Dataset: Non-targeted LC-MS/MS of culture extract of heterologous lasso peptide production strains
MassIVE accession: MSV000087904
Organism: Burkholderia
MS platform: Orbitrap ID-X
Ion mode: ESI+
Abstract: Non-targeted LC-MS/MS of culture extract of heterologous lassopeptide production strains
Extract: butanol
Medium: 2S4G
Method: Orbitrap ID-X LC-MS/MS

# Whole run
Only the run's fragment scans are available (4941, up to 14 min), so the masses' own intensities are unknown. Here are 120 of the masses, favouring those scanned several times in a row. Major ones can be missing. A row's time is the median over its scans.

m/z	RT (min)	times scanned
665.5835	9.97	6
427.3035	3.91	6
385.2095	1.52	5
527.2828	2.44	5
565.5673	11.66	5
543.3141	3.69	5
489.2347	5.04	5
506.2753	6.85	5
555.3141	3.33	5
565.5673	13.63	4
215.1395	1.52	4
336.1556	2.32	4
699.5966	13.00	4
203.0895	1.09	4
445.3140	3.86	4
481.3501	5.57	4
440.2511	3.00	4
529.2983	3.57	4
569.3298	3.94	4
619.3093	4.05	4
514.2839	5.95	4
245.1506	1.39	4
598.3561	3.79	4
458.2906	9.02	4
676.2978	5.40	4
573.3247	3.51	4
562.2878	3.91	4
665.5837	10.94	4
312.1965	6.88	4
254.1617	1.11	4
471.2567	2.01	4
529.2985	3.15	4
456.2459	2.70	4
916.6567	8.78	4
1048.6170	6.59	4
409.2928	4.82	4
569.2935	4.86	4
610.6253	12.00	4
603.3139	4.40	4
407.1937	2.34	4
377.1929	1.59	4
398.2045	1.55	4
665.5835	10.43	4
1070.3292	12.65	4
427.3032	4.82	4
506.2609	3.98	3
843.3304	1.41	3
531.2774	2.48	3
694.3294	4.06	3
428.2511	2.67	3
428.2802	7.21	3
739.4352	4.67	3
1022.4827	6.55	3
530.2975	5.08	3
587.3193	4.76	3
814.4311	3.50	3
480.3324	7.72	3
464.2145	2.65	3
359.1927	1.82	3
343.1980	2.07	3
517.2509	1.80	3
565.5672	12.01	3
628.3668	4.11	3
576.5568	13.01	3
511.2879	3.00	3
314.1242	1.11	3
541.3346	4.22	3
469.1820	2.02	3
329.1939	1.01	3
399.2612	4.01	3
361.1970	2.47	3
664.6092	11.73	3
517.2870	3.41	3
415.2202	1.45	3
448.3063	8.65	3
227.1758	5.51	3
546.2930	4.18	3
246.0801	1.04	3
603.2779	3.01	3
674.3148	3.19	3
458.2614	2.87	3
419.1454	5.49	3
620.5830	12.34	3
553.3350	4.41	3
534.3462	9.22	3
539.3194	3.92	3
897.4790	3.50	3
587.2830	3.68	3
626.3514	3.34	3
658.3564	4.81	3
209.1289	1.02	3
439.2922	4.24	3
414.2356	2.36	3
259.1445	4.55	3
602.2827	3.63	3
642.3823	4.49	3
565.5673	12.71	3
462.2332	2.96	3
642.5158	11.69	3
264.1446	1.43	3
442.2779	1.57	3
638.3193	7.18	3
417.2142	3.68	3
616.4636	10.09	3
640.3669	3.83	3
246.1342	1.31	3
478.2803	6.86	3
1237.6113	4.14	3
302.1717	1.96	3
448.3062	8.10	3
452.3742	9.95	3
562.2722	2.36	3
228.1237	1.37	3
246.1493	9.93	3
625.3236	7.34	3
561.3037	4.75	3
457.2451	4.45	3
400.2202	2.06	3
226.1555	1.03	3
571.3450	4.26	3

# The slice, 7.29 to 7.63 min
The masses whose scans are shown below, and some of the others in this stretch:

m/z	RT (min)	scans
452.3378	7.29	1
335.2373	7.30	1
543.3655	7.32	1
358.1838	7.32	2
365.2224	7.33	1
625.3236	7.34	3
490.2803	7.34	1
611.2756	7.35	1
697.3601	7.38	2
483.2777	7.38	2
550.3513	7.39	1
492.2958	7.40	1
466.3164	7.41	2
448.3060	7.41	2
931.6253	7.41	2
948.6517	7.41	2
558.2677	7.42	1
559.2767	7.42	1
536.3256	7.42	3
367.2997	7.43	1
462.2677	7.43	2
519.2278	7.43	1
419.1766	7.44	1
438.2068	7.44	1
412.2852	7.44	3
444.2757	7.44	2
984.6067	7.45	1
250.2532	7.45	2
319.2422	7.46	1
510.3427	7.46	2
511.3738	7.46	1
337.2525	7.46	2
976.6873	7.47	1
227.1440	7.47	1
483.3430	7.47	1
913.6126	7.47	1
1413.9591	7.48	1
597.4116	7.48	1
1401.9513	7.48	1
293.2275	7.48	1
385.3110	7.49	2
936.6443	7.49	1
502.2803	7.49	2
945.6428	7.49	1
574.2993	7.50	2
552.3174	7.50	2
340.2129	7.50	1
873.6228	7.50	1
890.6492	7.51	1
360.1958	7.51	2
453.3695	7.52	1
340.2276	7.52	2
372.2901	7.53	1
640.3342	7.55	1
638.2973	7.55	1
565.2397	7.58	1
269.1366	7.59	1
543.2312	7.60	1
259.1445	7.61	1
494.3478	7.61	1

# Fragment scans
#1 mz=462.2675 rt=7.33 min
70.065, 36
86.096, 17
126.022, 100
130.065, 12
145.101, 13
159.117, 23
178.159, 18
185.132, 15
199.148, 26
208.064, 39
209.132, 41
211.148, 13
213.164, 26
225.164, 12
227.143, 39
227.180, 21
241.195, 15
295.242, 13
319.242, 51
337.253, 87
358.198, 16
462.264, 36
Best ion formula, uncertain: C26H40NO4S+. Estimated probability 0.64.

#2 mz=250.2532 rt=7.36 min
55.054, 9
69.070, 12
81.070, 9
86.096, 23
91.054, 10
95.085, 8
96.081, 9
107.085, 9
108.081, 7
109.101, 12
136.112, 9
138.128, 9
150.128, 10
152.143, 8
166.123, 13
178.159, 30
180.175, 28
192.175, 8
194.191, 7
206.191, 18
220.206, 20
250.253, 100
Ion C17H32N+, likely [M+H]+ of C17H31N; structure open. Estimated probability 0.83.

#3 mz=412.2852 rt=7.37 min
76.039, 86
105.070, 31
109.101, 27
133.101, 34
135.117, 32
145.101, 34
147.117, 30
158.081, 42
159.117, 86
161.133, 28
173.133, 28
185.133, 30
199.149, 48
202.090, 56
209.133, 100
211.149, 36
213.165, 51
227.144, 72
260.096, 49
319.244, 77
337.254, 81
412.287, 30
Composition C26H38NO3+; not identified further. Estimated probability 0.99. Class: Steroids and steroid derivatives. Possibly formed in the source.

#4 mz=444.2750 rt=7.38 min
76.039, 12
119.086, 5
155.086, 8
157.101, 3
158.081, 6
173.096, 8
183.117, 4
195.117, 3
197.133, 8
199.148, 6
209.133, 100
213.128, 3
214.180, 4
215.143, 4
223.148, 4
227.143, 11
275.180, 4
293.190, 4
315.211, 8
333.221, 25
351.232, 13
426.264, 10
Composition C26H38NO5+; not identified further. Estimated probability 1.00. Class: Steroids and steroid derivatives.

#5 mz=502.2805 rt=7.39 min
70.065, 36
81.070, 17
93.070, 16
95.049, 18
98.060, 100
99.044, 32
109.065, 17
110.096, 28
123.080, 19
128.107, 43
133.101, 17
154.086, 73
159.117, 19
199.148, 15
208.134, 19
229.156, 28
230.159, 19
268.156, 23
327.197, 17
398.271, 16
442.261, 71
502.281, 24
Composition C28H40NO7+; not identified further. Estimated probability 1.00.

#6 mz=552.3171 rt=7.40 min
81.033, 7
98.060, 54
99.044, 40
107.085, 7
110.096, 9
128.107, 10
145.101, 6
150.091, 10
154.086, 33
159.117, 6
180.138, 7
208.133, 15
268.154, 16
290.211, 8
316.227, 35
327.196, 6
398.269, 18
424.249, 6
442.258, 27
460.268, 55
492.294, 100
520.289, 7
Tentatively COC(=O)CC1CC(C)(O)C(O)C(C=CC(C)=CCC2OC(C)C(NC(=O)C=CC(C)OC(C)=O)CC2C)O1 or a related isomer (C29H45NO9, [M+H]+). Estimated probability 0.51.

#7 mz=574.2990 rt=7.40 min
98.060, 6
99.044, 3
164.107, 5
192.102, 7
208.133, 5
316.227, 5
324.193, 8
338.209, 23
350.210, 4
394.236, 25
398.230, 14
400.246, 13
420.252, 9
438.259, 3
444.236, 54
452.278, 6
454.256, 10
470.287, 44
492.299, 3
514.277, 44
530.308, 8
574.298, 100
Comes out with scan 6, and together they fit one molecule, C29H45NO9, as [M+H]+ there and [M+Na]+ here. That would make the ion C29H45NNaO9+.

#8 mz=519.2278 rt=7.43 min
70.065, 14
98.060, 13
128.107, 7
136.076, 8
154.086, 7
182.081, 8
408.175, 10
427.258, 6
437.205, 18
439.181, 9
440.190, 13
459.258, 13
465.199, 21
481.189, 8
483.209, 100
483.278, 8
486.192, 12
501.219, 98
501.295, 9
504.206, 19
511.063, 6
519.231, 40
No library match. No formula scored well. Small ions: 136.076 C8H10NO+, 128.107 C7H14NO+, 98.060 C5H8NO+, 70.065 C4H8N+.

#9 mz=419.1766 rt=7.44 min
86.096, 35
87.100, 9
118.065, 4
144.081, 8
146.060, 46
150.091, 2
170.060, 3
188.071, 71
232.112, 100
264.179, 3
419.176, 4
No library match. Tentative formulas, best first: C28H23N2O2+, score 0.24. Small ions: 144.081 C10H10N+, 86.096 C5H12N+. Possible markers: 86.096 (leucine or isoleucine immonium).

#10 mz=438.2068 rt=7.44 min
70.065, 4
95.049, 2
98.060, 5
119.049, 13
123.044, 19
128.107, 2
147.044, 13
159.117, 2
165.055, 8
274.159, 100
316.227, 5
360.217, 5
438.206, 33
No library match. Tentative formulas, best first: C21H32N3O5S+, score 0.20. Small ions: 123.044 C7H7O2+, 98.060 C5H8NO+.

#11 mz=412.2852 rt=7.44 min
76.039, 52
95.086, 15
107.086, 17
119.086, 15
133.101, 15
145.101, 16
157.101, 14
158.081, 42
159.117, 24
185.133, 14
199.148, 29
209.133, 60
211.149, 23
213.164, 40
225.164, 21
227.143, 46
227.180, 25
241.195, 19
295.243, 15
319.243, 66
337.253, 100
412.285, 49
Composition C26H38NO3+; not identified further. Estimated probability 0.99. Class: Steroids and steroid derivatives. Possibly formed in the source.

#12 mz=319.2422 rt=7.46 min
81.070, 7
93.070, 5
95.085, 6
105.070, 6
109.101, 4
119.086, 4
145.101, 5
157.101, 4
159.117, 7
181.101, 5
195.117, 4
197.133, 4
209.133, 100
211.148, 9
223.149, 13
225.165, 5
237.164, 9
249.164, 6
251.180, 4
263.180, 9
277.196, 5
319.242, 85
Best ion formula, uncertain: C24H31+. Another ion of the same compound would help confirm this. Estimated probability 0.73.

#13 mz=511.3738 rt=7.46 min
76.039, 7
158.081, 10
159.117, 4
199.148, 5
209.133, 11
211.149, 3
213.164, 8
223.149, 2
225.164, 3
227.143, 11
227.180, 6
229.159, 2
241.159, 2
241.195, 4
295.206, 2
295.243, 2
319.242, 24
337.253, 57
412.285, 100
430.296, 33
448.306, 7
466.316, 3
Ion C28H51N2O6+, likely [M+NH4]+ of C28H47NO6; structure open. Estimated probability 0.83. Class: Steroids and steroid derivatives.

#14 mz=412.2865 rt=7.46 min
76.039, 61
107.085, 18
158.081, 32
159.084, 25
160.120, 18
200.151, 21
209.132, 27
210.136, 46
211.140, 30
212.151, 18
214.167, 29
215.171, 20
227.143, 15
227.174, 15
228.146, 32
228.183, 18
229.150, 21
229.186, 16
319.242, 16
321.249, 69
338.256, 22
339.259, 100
Composition C26H38NO3+; not identified further. A better scan would help confirm this. Much of the strong signal is not assigned to this ion.

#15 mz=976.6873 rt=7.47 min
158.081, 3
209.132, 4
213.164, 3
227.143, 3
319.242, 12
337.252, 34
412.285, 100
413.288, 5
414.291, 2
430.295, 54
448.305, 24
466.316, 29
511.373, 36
Likely Ala-CA, CC(NC(=O)CCC(C)C1CCC2C3C(O)CC4CC(O)CCC4(C)C3CC(O)C12C)C(=O)O or a close isomer (C27H45NO6, [2M+NH4]+). Estimated probability 0.77. Class: Steroids and steroid derivatives. Another ion of the same compound would help confirm this.

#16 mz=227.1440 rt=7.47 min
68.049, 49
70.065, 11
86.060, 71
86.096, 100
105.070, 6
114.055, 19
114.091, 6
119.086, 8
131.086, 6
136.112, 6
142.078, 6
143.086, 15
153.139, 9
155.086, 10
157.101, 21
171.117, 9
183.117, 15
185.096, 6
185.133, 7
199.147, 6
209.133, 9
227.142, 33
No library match. No formula scored well. Small ions: 171.117 C13H15+, 157.101 C12H13+, 155.086 C12H11+, 153.139 C9H17N2+, 143.086 C11H11+.

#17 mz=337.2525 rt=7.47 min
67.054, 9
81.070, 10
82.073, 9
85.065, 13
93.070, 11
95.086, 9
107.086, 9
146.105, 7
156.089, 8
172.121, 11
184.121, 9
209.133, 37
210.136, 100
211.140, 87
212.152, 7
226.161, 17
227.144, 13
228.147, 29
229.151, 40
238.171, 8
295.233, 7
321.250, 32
Best ion formula, uncertain: C24H33O+. A better scan would help confirm this. Much of the strong signal is not assigned to this ion.

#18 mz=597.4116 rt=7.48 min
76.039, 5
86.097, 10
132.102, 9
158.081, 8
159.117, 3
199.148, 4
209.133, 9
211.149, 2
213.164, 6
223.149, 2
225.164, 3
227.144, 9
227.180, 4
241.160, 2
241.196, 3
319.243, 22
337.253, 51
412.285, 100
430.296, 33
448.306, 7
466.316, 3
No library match. No formula scored well. Small ions: 158.081 C7H12NO3+, 132.102 C6H14NO2+, 86.097 C5H12N+.

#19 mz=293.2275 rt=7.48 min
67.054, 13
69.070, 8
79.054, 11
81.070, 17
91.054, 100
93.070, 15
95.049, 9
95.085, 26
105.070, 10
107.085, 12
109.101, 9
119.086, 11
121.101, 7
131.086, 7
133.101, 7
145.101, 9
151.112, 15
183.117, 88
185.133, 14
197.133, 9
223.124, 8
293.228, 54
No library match. Tentative formulas, best first: C22H29+, score 0.52. Small ions: 95.085 C7H11+, 93.070 C7H9+, 91.054 C7H7+, 81.070 C6H9+, 67.054 C5H7+. Possible markers: 91.054 (benzyl or tropylium).

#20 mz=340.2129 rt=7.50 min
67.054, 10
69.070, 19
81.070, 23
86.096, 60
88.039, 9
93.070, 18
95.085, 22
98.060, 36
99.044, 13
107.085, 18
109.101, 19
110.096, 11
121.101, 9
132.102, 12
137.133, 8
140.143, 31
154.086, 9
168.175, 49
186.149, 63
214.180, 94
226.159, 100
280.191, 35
Best ion formula, uncertain: C18H30NO5+. Estimated probability 0.71.

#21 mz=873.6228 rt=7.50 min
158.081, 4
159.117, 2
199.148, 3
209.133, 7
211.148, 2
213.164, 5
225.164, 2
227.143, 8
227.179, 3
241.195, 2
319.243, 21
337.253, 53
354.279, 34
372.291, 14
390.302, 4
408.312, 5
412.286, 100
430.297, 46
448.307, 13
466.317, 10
Ion C50H85N2O10+, likely [M+NH4]+ of C50H81NO10; structure open. Estimated probability 0.74.
Possible structures (probability): 20% CC(CCC(=O)NCC(=O)OC1CCC2(C)C(C1)CC(O)C1C2CC(O)C2(C)C(C(C)CCC(=O)O)CCC12)C1CCC2C3C(O)CC4CC(O)CCC4(C)C3CC(O)C12C as [M+NH4]+; 6% CC(CCC(=O)NC(O)C(O)NC(=O)CCC(C)C1CCC2C3C(O)CC4CC(O)CCC4(C)C3CC(O)C12C)C1CCC2C3C(O)CC4CC(O)CCC4(C)C3CC(O)C12C as [M+H]+ (in silico); 5% CC(CCC(=O)OC1CCC2(C)C(C1)CC(O)C1C2CC(O)C2(C)C(C(C)CCC(=O)NCC(=O)O)CCC12)C1CCC2C3C(O)CC4CC(O)CCC4(C)C3CC(O)C12C as [M+NH4]+; 69% other

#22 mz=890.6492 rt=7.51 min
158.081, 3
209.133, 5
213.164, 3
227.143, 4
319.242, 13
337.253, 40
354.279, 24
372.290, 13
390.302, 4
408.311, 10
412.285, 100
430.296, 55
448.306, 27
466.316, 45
Best ion formula, uncertain: C50H88N3O10+. Another ion of the same compound would help confirm this. Estimated probability 0.67.

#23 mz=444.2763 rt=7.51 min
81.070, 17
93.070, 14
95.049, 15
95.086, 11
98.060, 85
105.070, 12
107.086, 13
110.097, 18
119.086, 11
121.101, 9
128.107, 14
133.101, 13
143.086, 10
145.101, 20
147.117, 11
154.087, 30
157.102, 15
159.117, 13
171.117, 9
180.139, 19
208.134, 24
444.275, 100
Tentatively CC(=O)OC(C)C=CC(=O)NC1CC(C)C(CC=C(C)C=CC2CC3(CCO2)CO3)OC1C or a related isomer (C26H39NO6, [M+H-H2O]+). Estimated probability 0.51.
Possible structures (probability): 23% CC(=O)OC(C)C=CC(=O)NC1CC(C)C(CC=C(C)C=CC2CC3(CCO2)CO3)OC1C as [M+H-H2O]+; 4% CC(=O)OC(C)C=CC(=O)NC1CC(C)C(CC=C(C)CCC2OCCC3(CO3)C2O)OC1C as [M+H-2H2O]+; 73% other

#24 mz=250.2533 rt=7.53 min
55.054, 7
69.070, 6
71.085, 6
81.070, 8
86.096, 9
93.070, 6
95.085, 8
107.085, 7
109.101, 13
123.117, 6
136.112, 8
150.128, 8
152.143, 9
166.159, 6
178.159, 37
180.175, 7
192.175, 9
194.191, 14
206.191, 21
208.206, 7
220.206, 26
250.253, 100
Composition C17H32N+; not identified further. Estimated probability 0.97.

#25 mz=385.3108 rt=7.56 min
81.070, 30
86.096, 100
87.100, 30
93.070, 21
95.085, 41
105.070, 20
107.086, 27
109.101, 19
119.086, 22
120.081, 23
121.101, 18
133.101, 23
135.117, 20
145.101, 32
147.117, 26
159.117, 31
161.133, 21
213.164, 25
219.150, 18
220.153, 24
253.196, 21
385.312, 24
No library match. No formula scored well. Small ions: 159.117 C12H15+, 145.101 C11H13+, 95.085 C7H11+, 86.096 C5H12N+, 81.070 C6H9+. Possible markers: 86.096 (leucine or isoleucine immonium).

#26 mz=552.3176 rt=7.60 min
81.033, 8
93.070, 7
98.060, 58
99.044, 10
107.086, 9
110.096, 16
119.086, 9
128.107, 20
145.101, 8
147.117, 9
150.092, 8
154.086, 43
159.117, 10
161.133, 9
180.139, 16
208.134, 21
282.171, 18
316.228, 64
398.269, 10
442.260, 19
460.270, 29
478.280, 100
Ion C29H46NO9+, likely [M+H]+ of C29H45NO9; structure open. Estimated probability 0.83.

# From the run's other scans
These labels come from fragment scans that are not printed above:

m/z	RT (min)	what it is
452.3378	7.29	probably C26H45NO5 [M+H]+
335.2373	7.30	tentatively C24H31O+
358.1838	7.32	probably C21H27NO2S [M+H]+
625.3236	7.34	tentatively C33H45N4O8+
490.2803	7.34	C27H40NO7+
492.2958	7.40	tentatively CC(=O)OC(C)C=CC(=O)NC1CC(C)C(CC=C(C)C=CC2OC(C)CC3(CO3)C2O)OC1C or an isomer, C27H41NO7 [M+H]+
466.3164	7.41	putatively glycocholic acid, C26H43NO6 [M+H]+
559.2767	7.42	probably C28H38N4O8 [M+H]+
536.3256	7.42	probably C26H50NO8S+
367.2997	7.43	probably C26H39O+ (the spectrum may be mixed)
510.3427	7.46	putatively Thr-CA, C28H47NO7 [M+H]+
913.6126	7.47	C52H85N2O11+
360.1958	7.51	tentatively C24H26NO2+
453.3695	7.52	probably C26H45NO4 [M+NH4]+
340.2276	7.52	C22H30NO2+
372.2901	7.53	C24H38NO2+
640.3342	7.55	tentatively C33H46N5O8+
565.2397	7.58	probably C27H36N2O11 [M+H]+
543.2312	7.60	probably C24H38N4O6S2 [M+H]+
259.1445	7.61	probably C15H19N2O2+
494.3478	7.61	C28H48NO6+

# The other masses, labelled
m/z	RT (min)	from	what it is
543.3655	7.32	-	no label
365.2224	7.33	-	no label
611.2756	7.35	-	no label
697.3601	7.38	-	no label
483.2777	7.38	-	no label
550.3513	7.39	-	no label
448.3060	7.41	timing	probably [M+H-H2O]+ of the molecule that gives 466.3164 (putatively glycocholic acid)
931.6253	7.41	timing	probably [2M+H]+ of the molecule that gives 466.3164 (putatively glycocholic acid)
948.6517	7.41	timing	probably [2M+NH4]+ of the molecule that gives 466.3164 (putatively glycocholic acid)
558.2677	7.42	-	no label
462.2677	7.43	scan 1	tentatively C26H40NO4S+
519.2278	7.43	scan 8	no label
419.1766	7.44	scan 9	no label
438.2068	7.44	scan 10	no label
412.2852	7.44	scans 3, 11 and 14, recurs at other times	C26H38NO3+ (perhaps background, or a peak's tail)
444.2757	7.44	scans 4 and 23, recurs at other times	tentatively CC(=O)OC(C)C=CC(=O)NC1CC(C)C(CC=C(C)C=CC2CC3(CCO2)CO3)OC1C or an isomer, C26H39NO6 [M+H-H2O]+ (perhaps background, or a peak's tail)
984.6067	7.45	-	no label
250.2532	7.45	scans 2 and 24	probably C17H31N [M+H]+
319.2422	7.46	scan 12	tentatively C24H31+
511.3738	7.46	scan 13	probably C28H47NO6 [M+NH4]+
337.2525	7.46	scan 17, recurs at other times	tentatively C24H33O+ (the spectrum may be mixed) (perhaps background, or a peak's tail)
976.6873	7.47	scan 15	likely Ala-CA or an isomer, C27H45NO6 [2M+NH4]+
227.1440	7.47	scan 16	no label
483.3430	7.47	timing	probably [M+NH4]+ of the molecule that gives 466.3164 (putatively glycocholic acid)
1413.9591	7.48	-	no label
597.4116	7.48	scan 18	no label
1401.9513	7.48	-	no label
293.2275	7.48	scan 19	no label
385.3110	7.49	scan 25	no label
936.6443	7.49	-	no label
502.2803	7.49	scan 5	C28H40NO7+
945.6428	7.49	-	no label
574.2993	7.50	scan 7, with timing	probably [M+Na]+ of the molecule that gives 552.3174 (C29H45NO9)
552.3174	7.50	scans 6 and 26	tentatively COC(=O)CC1CC(C)(O)C(O)C(C=CC(C)=CCC2OC(C)C(NC(=O)C=CC(C)OC(C)=O)CC2C)O1 or an isomer, C29H45NO9 [M+H]+
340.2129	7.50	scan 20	tentatively C18H30NO5+
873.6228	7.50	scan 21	probably C50H81NO10 [M+NH4]+
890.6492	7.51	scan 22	tentatively C50H88N3O10+
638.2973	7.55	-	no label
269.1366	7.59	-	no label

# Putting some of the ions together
- At 7.41 min, 5 masses probably come from one molecule, putatively glycocholic acid (C26H43NO6): 466.3164 [M+H]+, 483.3430 [M+NH4]+, 448.3060 [M+H-H2O]+, 931.6253 [2M+H]+ and 948.6517 [2M+NH4]+.
- At 7.50 min, 2 masses probably come from one molecule, tentatively COC(=O)CC1CC(C)(O)C(O)C(C=CC(C)=CCC2OC(C)C(NC(=O)C=CC(C)OC(C)=O)CC2C)O1 or an isomer (C29H45NO9): 552.3174 [M+H]+ and 574.2993 [M+Na]+.